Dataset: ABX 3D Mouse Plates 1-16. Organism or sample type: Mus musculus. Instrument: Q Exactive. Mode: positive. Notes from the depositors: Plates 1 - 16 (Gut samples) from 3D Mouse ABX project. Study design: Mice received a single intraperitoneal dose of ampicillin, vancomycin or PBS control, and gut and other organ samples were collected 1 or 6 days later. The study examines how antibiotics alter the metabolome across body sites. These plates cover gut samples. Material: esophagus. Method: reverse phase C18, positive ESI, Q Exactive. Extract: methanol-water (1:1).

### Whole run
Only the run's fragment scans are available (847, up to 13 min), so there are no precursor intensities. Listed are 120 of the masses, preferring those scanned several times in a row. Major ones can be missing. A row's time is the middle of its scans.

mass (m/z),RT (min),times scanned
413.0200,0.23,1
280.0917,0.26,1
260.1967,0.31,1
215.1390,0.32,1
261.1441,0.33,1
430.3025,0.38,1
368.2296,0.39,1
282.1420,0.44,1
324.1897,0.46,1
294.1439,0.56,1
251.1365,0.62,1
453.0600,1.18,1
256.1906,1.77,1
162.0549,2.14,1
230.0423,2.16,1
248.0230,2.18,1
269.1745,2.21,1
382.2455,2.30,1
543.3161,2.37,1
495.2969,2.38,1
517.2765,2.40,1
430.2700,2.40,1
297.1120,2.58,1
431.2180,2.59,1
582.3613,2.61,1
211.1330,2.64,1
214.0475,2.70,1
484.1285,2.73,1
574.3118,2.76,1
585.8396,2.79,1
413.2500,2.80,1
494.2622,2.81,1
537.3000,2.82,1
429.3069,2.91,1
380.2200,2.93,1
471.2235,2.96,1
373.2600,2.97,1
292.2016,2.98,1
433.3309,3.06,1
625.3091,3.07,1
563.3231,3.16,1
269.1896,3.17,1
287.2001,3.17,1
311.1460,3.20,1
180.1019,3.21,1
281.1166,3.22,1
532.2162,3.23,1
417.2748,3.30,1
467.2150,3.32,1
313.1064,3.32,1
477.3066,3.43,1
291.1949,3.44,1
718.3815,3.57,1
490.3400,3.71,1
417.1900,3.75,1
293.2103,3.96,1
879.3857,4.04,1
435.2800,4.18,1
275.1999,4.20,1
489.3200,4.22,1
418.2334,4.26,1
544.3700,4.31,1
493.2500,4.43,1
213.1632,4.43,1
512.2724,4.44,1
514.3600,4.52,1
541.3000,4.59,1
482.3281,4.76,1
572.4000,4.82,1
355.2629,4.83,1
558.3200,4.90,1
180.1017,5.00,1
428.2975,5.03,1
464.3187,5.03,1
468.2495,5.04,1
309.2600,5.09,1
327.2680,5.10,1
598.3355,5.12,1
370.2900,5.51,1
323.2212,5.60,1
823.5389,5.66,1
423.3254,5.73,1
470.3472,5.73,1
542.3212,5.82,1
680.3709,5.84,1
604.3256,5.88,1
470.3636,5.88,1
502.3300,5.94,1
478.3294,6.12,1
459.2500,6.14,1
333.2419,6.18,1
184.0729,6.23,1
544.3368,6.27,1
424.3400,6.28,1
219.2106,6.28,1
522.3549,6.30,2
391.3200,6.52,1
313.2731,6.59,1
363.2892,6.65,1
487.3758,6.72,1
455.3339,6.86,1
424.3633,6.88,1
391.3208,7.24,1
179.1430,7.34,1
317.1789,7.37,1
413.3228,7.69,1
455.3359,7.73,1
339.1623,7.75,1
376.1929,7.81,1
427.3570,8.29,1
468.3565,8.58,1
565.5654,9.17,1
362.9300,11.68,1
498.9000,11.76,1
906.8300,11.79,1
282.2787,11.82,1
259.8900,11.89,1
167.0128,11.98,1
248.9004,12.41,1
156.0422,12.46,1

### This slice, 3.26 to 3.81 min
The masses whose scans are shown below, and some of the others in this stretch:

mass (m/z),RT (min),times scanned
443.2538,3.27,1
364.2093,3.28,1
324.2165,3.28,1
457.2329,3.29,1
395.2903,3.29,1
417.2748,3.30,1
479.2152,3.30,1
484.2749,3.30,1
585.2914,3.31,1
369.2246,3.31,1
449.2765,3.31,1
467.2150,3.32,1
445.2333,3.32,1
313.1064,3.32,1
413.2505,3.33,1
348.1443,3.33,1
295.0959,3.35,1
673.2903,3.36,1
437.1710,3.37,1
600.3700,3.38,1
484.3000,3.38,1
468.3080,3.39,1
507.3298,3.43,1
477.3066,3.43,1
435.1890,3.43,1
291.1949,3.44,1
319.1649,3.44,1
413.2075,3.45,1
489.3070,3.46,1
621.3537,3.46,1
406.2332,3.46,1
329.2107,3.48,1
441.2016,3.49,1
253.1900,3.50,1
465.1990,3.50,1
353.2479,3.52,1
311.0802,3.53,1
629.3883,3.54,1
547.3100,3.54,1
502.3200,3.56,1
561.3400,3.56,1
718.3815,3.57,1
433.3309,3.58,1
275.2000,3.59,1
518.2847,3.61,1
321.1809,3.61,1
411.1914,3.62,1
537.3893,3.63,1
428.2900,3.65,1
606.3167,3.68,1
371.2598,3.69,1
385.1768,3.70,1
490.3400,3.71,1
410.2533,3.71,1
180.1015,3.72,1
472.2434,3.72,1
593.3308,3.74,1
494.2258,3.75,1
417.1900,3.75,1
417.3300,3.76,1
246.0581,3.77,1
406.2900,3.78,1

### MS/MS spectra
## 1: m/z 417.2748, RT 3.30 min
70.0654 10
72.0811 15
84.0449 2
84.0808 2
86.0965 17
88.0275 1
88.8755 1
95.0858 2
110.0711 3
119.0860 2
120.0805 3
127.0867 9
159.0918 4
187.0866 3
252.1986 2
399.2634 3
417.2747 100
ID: Ion C24H37N2O4+; neutral C24H36N2O4, RDBE 8; structure open.
Assigned peaks: 417.2747: C24H37N2O4+ (precursor); 399.2634: C24H35N2O3+; 187.0866: C11H11N2O+; 159.0918: C10H11N2+; 127.0867: C6H11N2O+; 120.0805: C8H10N+; 119.0860: C9H11+; 95.0858: C7H11+; 86.0965: C5H12N+; 84.0808: C5H10N+; 84.0449: C4H6NO+; 72.0811: C4H10N+; 70.0654: C4H8N+

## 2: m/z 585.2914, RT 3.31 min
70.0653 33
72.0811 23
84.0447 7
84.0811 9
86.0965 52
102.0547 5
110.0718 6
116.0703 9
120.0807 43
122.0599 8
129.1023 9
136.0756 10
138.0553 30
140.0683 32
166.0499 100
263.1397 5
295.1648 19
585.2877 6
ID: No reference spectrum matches. No confident formula. By mass alone: 138.0553 C7H8NO2+, 136.0756 C8H10NO+, 129.1023 C6H13N2O+, 122.0599 C7H8NO+, 120.0807 C8H10N+, 116.0703 C5H10NO2+, 102.0547 C4H8NO2+, 86.0965 C5H12N+, 84.0811 C5H10N+, 84.0447 C4H6NO+, 72.0811 C4H10N+, 70.0653 C4H8N+. Commonly read as 120.0807 (phenylalanine immonium), 86.0965 (leucine or isoleucine immonium), 70.0653 (proline immonium), though other structures fit.

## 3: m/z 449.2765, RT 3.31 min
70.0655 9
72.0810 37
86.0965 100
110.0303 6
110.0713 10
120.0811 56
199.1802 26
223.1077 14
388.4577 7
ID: Likely formula C23H36N4O5 ([M+H]+, ion C23H37N4O5+). Confidence 0.98. Likely class: Polypeptides.
Assigned peaks: 223.1077: C11H15N2O3+; 199.1802: C11H23N2O+; 120.0811: C8H10N+; 110.0713: C5H8N3+; 86.0965: C5H12N+; 72.0810: C4H10N+; 70.0655: C4H8N+

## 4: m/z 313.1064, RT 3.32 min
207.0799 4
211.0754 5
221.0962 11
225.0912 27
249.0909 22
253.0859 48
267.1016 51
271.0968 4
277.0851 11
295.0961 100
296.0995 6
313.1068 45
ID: Likely formula C18H16O5 ([M+H]+, ion C18H17O5+). Confidence 0.90.
Assigned peaks: 313.1068: C18H17O5+ (precursor); 295.0961: C18H15O4+; 277.0851: C18H13O3+; 271.0968: C16H15O4+; 267.1016: C17H15O3+; 253.0859: C16H13O3+; 249.0909: C17H13O2+; 225.0912: C15H13O2+; 221.0962: C16H13O+; 211.0754: C14H11O2+

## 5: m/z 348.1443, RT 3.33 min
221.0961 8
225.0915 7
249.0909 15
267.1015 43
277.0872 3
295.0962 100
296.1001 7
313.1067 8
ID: The ion is C18H22NO6+. Confidence 0.99.
Assigned peaks: 313.1067: C18H17O5+; 295.0962: C18H15O4+; 267.1015: C17H15O3+; 249.0909: C17H13O2+; 225.0915: C15H13O2+; 221.0961: C16H13O+

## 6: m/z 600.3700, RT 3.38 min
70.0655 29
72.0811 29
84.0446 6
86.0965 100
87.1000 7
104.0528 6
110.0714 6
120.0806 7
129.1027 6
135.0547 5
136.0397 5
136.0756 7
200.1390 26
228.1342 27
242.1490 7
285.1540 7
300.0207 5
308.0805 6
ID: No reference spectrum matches. No confident formula. By mass alone: 136.0756 C8H10NO+, 129.1027 C6H13N2O+, 120.0806 C8H10N+, 110.0714 C5H8N3+, 86.0965 C5H12N+, 84.0446 C4H6NO+, 72.0811 C4H10N+, 70.0655 C4H8N+. Commonly read as 86.0965 (leucine or isoleucine immonium), 70.0655 (proline immonium), though other structures fit.

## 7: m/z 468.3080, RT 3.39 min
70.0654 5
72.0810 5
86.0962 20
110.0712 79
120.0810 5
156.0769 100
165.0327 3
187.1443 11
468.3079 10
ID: The ion is C24H42N3O6+. Confidence 1.00. Likely class: Carboxylic acids and derivatives.
Assigned peaks: 468.3079: C24H42N3O6+ (precursor); 187.1443: C9H19N2O2+; 156.0769: C6H10N3O2+; 120.0810: C8H10N+; 110.0712: C5H8N3+; 86.0962: C5H12N+; 72.0810: C4H10N+; 70.0654: C4H8N+

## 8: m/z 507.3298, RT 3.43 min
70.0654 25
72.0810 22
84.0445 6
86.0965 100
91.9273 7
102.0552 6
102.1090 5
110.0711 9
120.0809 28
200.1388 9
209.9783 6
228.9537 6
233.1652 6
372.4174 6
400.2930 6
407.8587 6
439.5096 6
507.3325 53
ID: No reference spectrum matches. No confident formula. By mass alone: 120.0809 C8H10N+, 110.0711 C5H8N3+, 102.0552 C4H8NO2+, 86.0965 C5H12N+, 84.0445 C4H6NO+, 72.0810 C4H10N+, 70.0654 C4H8N+. Commonly read as 120.0809 (phenylalanine immonium), 86.0965 (leucine or isoleucine immonium), 70.0654 (proline immonium), though other structures fit.

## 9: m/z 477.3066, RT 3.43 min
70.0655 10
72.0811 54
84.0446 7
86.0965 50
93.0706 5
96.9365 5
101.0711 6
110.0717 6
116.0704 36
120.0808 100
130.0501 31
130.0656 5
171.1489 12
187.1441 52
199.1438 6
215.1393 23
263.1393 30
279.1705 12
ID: Likely formula C25H40N4O5 ([M+H]+, ion C25H41N4O5+). Confidence 0.91. Likely class: Polypeptides.
Assigned peaks: 279.1705: C15H23N2O3+; 263.1393: C14H19N2O3+; 215.1393: C10H19N2O3+; 199.1438: C10H19N2O2+; 187.1441: C9H19N2O2+; 171.1489: C9H19N2O+; 130.0656: C9H8N+; 130.0501: C5H8NO3+; 120.0808: C8H10N+; 116.0704: C5H10NO2+; 110.0717: C5H8N3+; 101.0711: C4H9N2O+; 93.0706: C7H9+; 86.0965: C5H12N+; 84.0446: C4H6NO+; 72.0811: C4H10N+; 70.0655: C4H8N+

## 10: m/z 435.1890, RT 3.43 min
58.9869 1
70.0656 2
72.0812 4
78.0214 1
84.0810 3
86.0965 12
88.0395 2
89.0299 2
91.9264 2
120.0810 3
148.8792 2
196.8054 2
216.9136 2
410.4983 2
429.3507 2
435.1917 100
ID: Likely formula C23H28N2O5 ([M+Na]+, ion C23H28N2NaO5+). Confidence 0.91. Likely class: Cinnamic acids and derivatives. This ion alone may not settle the call.
Assigned peaks: 435.1917: C23H28N2NaO5+ (precursor); 120.0810: C8H10N+; 88.0395: C3H6NO2+; 86.0965: C5H12N+; 84.0810: C5H10N+; 78.0214: C4H2N2+•; 72.0812: C4H10N+; 70.0656: C4H8N+

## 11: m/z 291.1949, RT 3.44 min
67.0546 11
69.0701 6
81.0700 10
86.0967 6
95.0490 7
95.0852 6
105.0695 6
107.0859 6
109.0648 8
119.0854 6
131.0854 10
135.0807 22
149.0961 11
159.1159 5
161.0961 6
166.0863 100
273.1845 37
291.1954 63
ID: The ion is C18H27O3+. Confidence 0.99.
Assigned peaks: 291.1954: C18H27O3+ (precursor); 273.1845: C18H25O2+; 161.0961: C11H13O+; 149.0961: C10H13O+; 135.0807: C9H11O+; 131.0854: C10H11+; 119.0854: C9H11+; 109.0648: C7H9O+; 107.0859: C8H11+; 105.0695: C8H9+; 95.0852: C7H11+; 95.0490: C6H7O+; 81.0700: C6H9+; 69.0701: C5H9+; 67.0546: C5H7+

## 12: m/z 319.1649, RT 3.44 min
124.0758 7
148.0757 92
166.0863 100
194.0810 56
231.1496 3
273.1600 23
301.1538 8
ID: Likely formula C17H22N2O4 ([M+H]+, ion C17H23N2O4+). Confidence 0.95.
Assigned peaks: 301.1538: C17H21N2O3+; 273.1600: C16H21N2O2+; 194.0810: C10H12NO3+; 166.0863: C9H12NO2+; 148.0757: C9H10NO+; 124.0758: C7H10NO+

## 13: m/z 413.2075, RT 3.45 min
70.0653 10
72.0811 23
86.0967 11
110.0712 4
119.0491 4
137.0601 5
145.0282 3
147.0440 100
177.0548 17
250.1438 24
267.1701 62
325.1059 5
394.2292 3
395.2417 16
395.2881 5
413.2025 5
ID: Elutes with scan 10, and together they fit one molecule, C23H28N2O5, as [M+Na]+ there and [M+H]+ here. The ion is then C23H29N2O5+.
Assigned peaks: 413.2025: C23H29N2O5+ (precursor); 325.1059: C19H17O5+; 267.1701: C14H23N2O3+; 250.1438: C14H20NO3+; 177.0548: C10H9O3+; 147.0440: C9H7O2+; 137.0601: C8H9O2+; 86.0967: C5H12N+; 72.0811: C4H10N+; 70.0653: C4H8N+
Ranked candidates for C23H28N2O5 [M+H]+: COc1cc(C=CC(=O)NCCCCNC(=O)CCc2ccc(O)cc2)ccc1O (in silico) 13%; none of these 87%

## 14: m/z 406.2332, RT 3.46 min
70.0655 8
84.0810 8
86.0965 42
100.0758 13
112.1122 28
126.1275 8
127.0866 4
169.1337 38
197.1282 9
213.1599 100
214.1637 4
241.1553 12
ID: Likely formula C21H31N3O5 ([M+H]+, ion C21H32N3O5+). Confidence 0.95.
Assigned peaks: 241.1553: C12H21N2O3+; 213.1599: C11H21N2O2+; 197.1282: C10H17N2O2+; 169.1337: C9H17N2O+; 127.0866: C6H11N2O+; 126.1275: C8H16N+; 112.1122: C7H14N+; 100.0758: C5H10NO+; 86.0965: C5H12N+; 84.0810: C5H10N+; 70.0655: C4H8N+

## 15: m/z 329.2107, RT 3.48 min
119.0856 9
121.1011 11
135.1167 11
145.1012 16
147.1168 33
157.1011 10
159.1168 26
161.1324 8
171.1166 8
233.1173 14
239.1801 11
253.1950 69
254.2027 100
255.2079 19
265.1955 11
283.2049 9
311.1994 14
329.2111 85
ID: The ion is C21H29O3+. Confidence 1.00. Likely class: Steroids and steroid derivatives.
Assigned peaks: 329.2111: C21H29O3+ (precursor); 311.1994: C21H27O2+; 283.2049: C20H27O+; 265.1955: C20H25+; 254.2027: C19H26+•; 253.1950: C19H25+; 239.1801: C18H23+; 233.1173: C14H17O3+; 171.1166: C13H15+; 161.1324: C12H17+; 159.1168: C12H15+; 157.1011: C12H13+; 147.1168: C11H15+; 145.1012: C11H13+; 135.1167: C10H15+; 121.1011: C9H13+; 119.0856: C9H11+

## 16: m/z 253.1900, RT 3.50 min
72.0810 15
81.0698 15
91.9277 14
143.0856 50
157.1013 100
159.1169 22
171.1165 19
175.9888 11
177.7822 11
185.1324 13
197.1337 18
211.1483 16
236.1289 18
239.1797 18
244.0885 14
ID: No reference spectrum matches. Ranked ion formulas (unconfirmed): C14H25N2O2+ 0.16. By mass alone: 81.0698 C6H9+, 72.0810 C4H10N+.

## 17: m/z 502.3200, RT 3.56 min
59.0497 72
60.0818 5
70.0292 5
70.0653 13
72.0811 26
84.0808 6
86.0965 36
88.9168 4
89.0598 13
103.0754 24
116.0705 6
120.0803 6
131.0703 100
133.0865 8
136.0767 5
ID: Tentative composition C22H48NO11+. Confidence 0.59.
Assigned peaks: 133.0865: C6H13O3+; 131.0703: C6H11O3+; 103.0754: C5H11O2+; 89.0598: C4H9O2+; 59.0497: C3H7O+

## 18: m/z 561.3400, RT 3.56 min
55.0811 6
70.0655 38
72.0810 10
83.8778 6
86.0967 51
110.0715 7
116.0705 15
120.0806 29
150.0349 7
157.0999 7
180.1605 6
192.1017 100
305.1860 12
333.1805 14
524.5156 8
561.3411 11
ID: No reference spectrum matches. No confident formula. By mass alone: 120.0806 C8H10N+, 116.0705 C5H10NO2+, 110.0715 C5H8N3+, 86.0967 C5H12N+, 72.0810 C4H10N+, 70.0655 C4H8N+. Commonly read as 120.0806 (phenylalanine immonium), 86.0967 (leucine or isoleucine immonium), 70.0655 (proline immonium), though other structures fit.

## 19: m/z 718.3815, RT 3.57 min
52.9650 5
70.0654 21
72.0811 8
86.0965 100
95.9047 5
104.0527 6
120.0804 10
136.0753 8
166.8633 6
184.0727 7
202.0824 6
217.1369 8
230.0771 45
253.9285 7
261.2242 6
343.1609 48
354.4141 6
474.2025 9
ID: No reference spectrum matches. No confident formula. By mass alone: 120.0804 C8H10N+, 86.0965 C5H12N+, 72.0811 C4H10N+, 70.0654 C4H8N+. Commonly read as 70.0654 (proline immonium), though other structures fit.

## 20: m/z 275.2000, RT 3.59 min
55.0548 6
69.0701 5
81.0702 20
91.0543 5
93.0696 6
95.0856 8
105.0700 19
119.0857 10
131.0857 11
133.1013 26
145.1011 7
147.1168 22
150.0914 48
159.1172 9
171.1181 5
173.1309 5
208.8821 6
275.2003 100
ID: The ion is C18H27O2+. Confidence 1.00.
Assigned peaks: 275.2003: C18H27O2+ (precursor); 159.1172: C12H15+; 147.1168: C11H15+; 145.1011: C11H13+; 133.1013: C10H13+; 131.0857: C10H11+; 119.0857: C9H11+; 105.0700: C8H9+; 95.0856: C7H11+; 93.0696: C7H9+; 91.0543: C7H7+; 81.0702: C6H9+; 69.0701: C5H9+; 55.0548: C4H7+

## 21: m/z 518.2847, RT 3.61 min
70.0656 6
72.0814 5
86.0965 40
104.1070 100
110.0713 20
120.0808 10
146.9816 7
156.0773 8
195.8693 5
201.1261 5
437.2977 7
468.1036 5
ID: Likely formula C23H46NO8P ([M+Na]+, ion C23H46NNaO8P+). Confidence 0.75. Likely class: Glycerophospholipids.
Assigned peaks: 146.9816: C2H5NaO4P+; 120.0808: C8H10N+; 104.1070: C5H14NO+; 86.0965: C5H12N+; 72.0814: C4H10N+; 70.0656: C4H8N+

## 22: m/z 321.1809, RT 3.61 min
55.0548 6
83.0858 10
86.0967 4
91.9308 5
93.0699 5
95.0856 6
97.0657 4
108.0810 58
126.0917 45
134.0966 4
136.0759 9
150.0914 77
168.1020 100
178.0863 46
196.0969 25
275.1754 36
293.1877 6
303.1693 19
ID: Likely formula C17H24N2O4 ([M+H]+, ion C17H25N2O4+). Confidence 0.91.
Assigned peaks: 303.1693: C17H23N2O3+; 275.1754: C16H23N2O2+; 196.0969: C10H14NO3+; 178.0863: C10H12NO2+; 168.1020: C9H14NO2+; 150.0914: C9H12NO+; 136.0759: C8H10NO+; 134.0966: C9H12N+; 126.0917: C7H12NO+; 108.0810: C7H10N+; 97.0657: C6H9O+; 95.0856: C7H11+; 93.0699: C7H9+; 86.0967: C5H12N+; 83.0858: C6H11+; 55.0548: C4H7+

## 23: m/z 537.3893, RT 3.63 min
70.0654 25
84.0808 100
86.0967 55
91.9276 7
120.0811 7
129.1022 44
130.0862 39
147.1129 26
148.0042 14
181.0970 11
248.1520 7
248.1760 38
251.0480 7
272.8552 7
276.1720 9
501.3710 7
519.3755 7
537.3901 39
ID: Likely formula C30H52N2O6 ([M+H]+, ion C30H53N2O6+). Confidence 0.87.
Assigned peaks: 537.3901: C30H53N2O6+ (precursor); 501.3710: C30H49N2O4+; 181.0970: C9H13N2O2+; 147.1129: C6H15N2O2+; 130.0862: C6H12NO2+; 129.1022: C6H13N2O+; 120.0811: C8H10N+; 86.0967: C5H12N+; 84.0808: C5H10N+; 70.0654: C4H8N+

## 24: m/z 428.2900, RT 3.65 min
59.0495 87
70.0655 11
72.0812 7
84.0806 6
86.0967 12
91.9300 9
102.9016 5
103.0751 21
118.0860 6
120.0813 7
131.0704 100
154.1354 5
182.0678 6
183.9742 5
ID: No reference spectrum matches. Ranked ion formulas (unconfirmed): C25H38N3O3+ 0.72. The first would be C25H37N3O3 as [M+H]+. Assuming C25H38N3O3+: peaks explained: 131.0704 C6H11O3+, 120.0813 C8H10N+, 118.0860 C5H12NO2+, 103.0751 C5H11O2+, 86.0967 C5H12N+, 84.0806 C5H10N+, 72.0812 C4H10N+, 70.0655 C4H8N+, 59.0495 C3H7O+.

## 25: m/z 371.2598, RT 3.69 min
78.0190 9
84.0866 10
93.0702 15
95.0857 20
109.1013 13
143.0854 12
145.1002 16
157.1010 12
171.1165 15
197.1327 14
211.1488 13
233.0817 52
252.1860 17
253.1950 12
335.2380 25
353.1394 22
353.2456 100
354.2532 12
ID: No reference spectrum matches. No confident formula. Mass differences fit 2 H2O to 335.2380. By mass alone: 171.1165 C13H15+, 157.1010 C12H13+, 143.0854 C11H11+, 109.1013 C8H13+, 95.0857 C7H11+, 93.0702 C7H9+.

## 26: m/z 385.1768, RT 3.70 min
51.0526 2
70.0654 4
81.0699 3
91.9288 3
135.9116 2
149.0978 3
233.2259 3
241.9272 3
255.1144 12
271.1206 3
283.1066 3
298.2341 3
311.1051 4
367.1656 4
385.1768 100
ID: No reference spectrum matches. No confident formula. Mass differences fit H2O to 367.1656. By mass alone: 81.0699 C6H9+, 70.0654 C4H8N+. Commonly read as 70.0654 (proline immonium), though other structures fit.

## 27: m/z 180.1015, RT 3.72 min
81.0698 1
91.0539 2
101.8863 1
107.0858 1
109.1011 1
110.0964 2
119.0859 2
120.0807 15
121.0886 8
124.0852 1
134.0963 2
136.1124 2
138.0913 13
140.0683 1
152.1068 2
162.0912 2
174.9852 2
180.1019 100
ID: The ion is C10H14NO2+. Confidence 0.99.
Assigned peaks: 180.1019: C10H14NO2+ (precursor); 162.0912: C10H12NO+; 152.1068: C9H14NO+; 138.0913: C8H12NO+; 136.1124: C9H14N+; 134.0963: C9H12N+; 121.0886: C8H11N+•; 120.0807: C8H10N+; 119.0859: C9H11+; 110.0964: C7H12N+; 109.1011: C8H13+; 107.0858: C8H11+; 91.0539: C7H7+; 81.0698: C6H9+

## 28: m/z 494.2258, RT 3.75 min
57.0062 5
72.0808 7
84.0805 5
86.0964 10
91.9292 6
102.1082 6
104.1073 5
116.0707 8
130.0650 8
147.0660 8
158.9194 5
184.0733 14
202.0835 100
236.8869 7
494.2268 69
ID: Tentative composition C25H33N3NaO6+. This ion alone may not settle the call. Confidence 0.61.
Assigned peaks: 494.2268: C25H33N3NaO6+ (precursor); 202.0835: C10H13NNaO2+; 147.0660: C6H11O4+; 130.0650: C9H8N+; 116.0707: C5H10NO2+; 104.1073: C5H14NO+; 86.0964: C5H12N+; 84.0805: C5H10N+; 72.0808: C4H10N+

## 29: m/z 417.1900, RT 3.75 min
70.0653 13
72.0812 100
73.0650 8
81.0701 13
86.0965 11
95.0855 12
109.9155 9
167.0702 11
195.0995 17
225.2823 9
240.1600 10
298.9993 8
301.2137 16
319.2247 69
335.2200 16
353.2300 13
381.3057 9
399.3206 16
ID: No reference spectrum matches. No confident formula. By mass alone: 95.0855 C7H11+, 86.0965 C5H12N+, 81.0701 C6H9+, 73.0650 C4H9O+, 72.0812 C4H10N+, 70.0653 C4H8N+.

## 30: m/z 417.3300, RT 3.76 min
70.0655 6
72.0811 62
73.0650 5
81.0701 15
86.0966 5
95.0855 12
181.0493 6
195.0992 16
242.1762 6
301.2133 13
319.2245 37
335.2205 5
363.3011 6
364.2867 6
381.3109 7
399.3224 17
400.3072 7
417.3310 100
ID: The ion is C22H45N2O5+. Confidence 0.99.
Assigned peaks: 417.3310: C22H45N2O5+ (precursor); 400.3072: C22H42NO5+; 399.3224: C22H43N2O4+; 381.3109: C22H41N2O3+; 363.3011: C22H39N2O2+; 301.2133: C15H29N2O4+; 242.1762: C13H24NO3+; 181.0493: C9H9O4+; 95.0855: C7H11+; 86.0966: C5H12N+; 81.0701: C6H9+; 73.0650: C4H9O+; 72.0811: C4H10N+; 70.0655: C4H8N+

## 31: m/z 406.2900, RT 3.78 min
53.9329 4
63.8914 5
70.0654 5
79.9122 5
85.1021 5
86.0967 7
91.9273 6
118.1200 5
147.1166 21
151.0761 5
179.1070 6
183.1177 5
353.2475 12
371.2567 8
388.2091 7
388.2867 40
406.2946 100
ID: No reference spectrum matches. No confident formula. By mass alone: 151.0761 C9H11O2+, 147.1166 C11H15+, 86.0967 C5H12N+, 70.0654 C4H8N+. Commonly read as 86.0967 (leucine or isoleucine immonium), though other structures fit.

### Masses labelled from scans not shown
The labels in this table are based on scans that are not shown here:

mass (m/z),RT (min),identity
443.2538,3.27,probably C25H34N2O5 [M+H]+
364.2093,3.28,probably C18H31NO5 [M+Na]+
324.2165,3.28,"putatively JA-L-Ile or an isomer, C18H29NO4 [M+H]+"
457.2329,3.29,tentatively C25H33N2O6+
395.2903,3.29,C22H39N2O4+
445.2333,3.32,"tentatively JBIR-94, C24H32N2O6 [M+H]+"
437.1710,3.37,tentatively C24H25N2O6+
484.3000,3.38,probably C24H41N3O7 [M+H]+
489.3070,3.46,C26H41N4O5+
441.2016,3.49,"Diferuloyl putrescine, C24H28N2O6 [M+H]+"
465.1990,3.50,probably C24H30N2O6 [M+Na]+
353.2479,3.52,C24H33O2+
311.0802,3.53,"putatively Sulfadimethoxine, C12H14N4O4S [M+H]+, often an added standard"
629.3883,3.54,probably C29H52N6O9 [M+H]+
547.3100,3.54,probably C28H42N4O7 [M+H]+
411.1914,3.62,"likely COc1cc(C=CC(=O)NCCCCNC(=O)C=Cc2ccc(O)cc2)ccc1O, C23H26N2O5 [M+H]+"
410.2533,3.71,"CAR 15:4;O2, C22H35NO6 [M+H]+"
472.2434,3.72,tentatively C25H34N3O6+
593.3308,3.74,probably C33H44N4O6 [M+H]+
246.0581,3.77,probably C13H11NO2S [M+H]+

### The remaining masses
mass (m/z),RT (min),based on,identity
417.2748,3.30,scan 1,C24H37N2O4+
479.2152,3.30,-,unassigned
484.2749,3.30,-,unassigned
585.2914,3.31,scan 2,unassigned
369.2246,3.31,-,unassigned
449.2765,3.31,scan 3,probably C23H36N4O5 [M+H]+
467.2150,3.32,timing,probably [M+Na]+ of the molecule that gives 445.2333 (tentatively JBIR-94)
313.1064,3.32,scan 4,probably C18H16O5 [M+H]+
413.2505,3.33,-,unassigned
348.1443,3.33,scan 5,C18H22NO6+
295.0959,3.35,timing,probably [M+H-H2O]+ of the molecule that gives 313.1064 (C18H16O5)
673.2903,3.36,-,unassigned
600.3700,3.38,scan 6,unassigned
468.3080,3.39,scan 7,C24H42N3O6+
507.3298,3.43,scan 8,unassigned
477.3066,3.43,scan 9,probably C25H40N4O5 [M+H]+
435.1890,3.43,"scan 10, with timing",probably [M+Na]+ of the molecule that gives 413.2075 (C23H28N2O5)
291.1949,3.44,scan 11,C18H27O3+
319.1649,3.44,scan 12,probably C17H22N2O4 [M+H]+
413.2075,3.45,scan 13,probably C23H28N2O5 [M+H]+
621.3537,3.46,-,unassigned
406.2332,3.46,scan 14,probably C21H31N3O5 [M+H]+
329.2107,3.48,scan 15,C21H29O3+
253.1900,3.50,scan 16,unassigned
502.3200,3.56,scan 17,tentatively C22H48NO11+
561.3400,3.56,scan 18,unassigned
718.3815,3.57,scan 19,unassigned
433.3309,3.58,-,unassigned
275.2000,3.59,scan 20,C18H27O2+
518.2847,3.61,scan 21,probably C23H46NO8P [M+Na]+
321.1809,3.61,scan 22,probably C17H24N2O4 [M+H]+
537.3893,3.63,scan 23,probably C30H52N2O6 [M+H]+
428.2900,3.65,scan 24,unassigned
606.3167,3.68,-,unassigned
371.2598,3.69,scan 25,unassigned
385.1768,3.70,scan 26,unassigned
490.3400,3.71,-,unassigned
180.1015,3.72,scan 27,C10H14NO2+
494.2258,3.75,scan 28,tentatively C25H33N3NaO6+
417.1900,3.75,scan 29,unassigned
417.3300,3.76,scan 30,C22H45N2O5+
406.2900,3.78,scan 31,unassigned

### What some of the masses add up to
- At 3.32 min, 2 masses probably come from one molecule, tentatively JBIR-94 (C24H32N2O6): 445.2333 [M+H]+ and 467.2150 [M+Na]+.
- At 3.32 min, 2 masses probably come from one molecule, C18H16O5: 313.1064 [M+H]+ and 295.0959 [M+H-H2O]+.
- At 3.45 min, 2 masses probably come from one molecule, C23H28N2O5: 413.2075 [M+H]+ and 435.1890 [M+Na]+.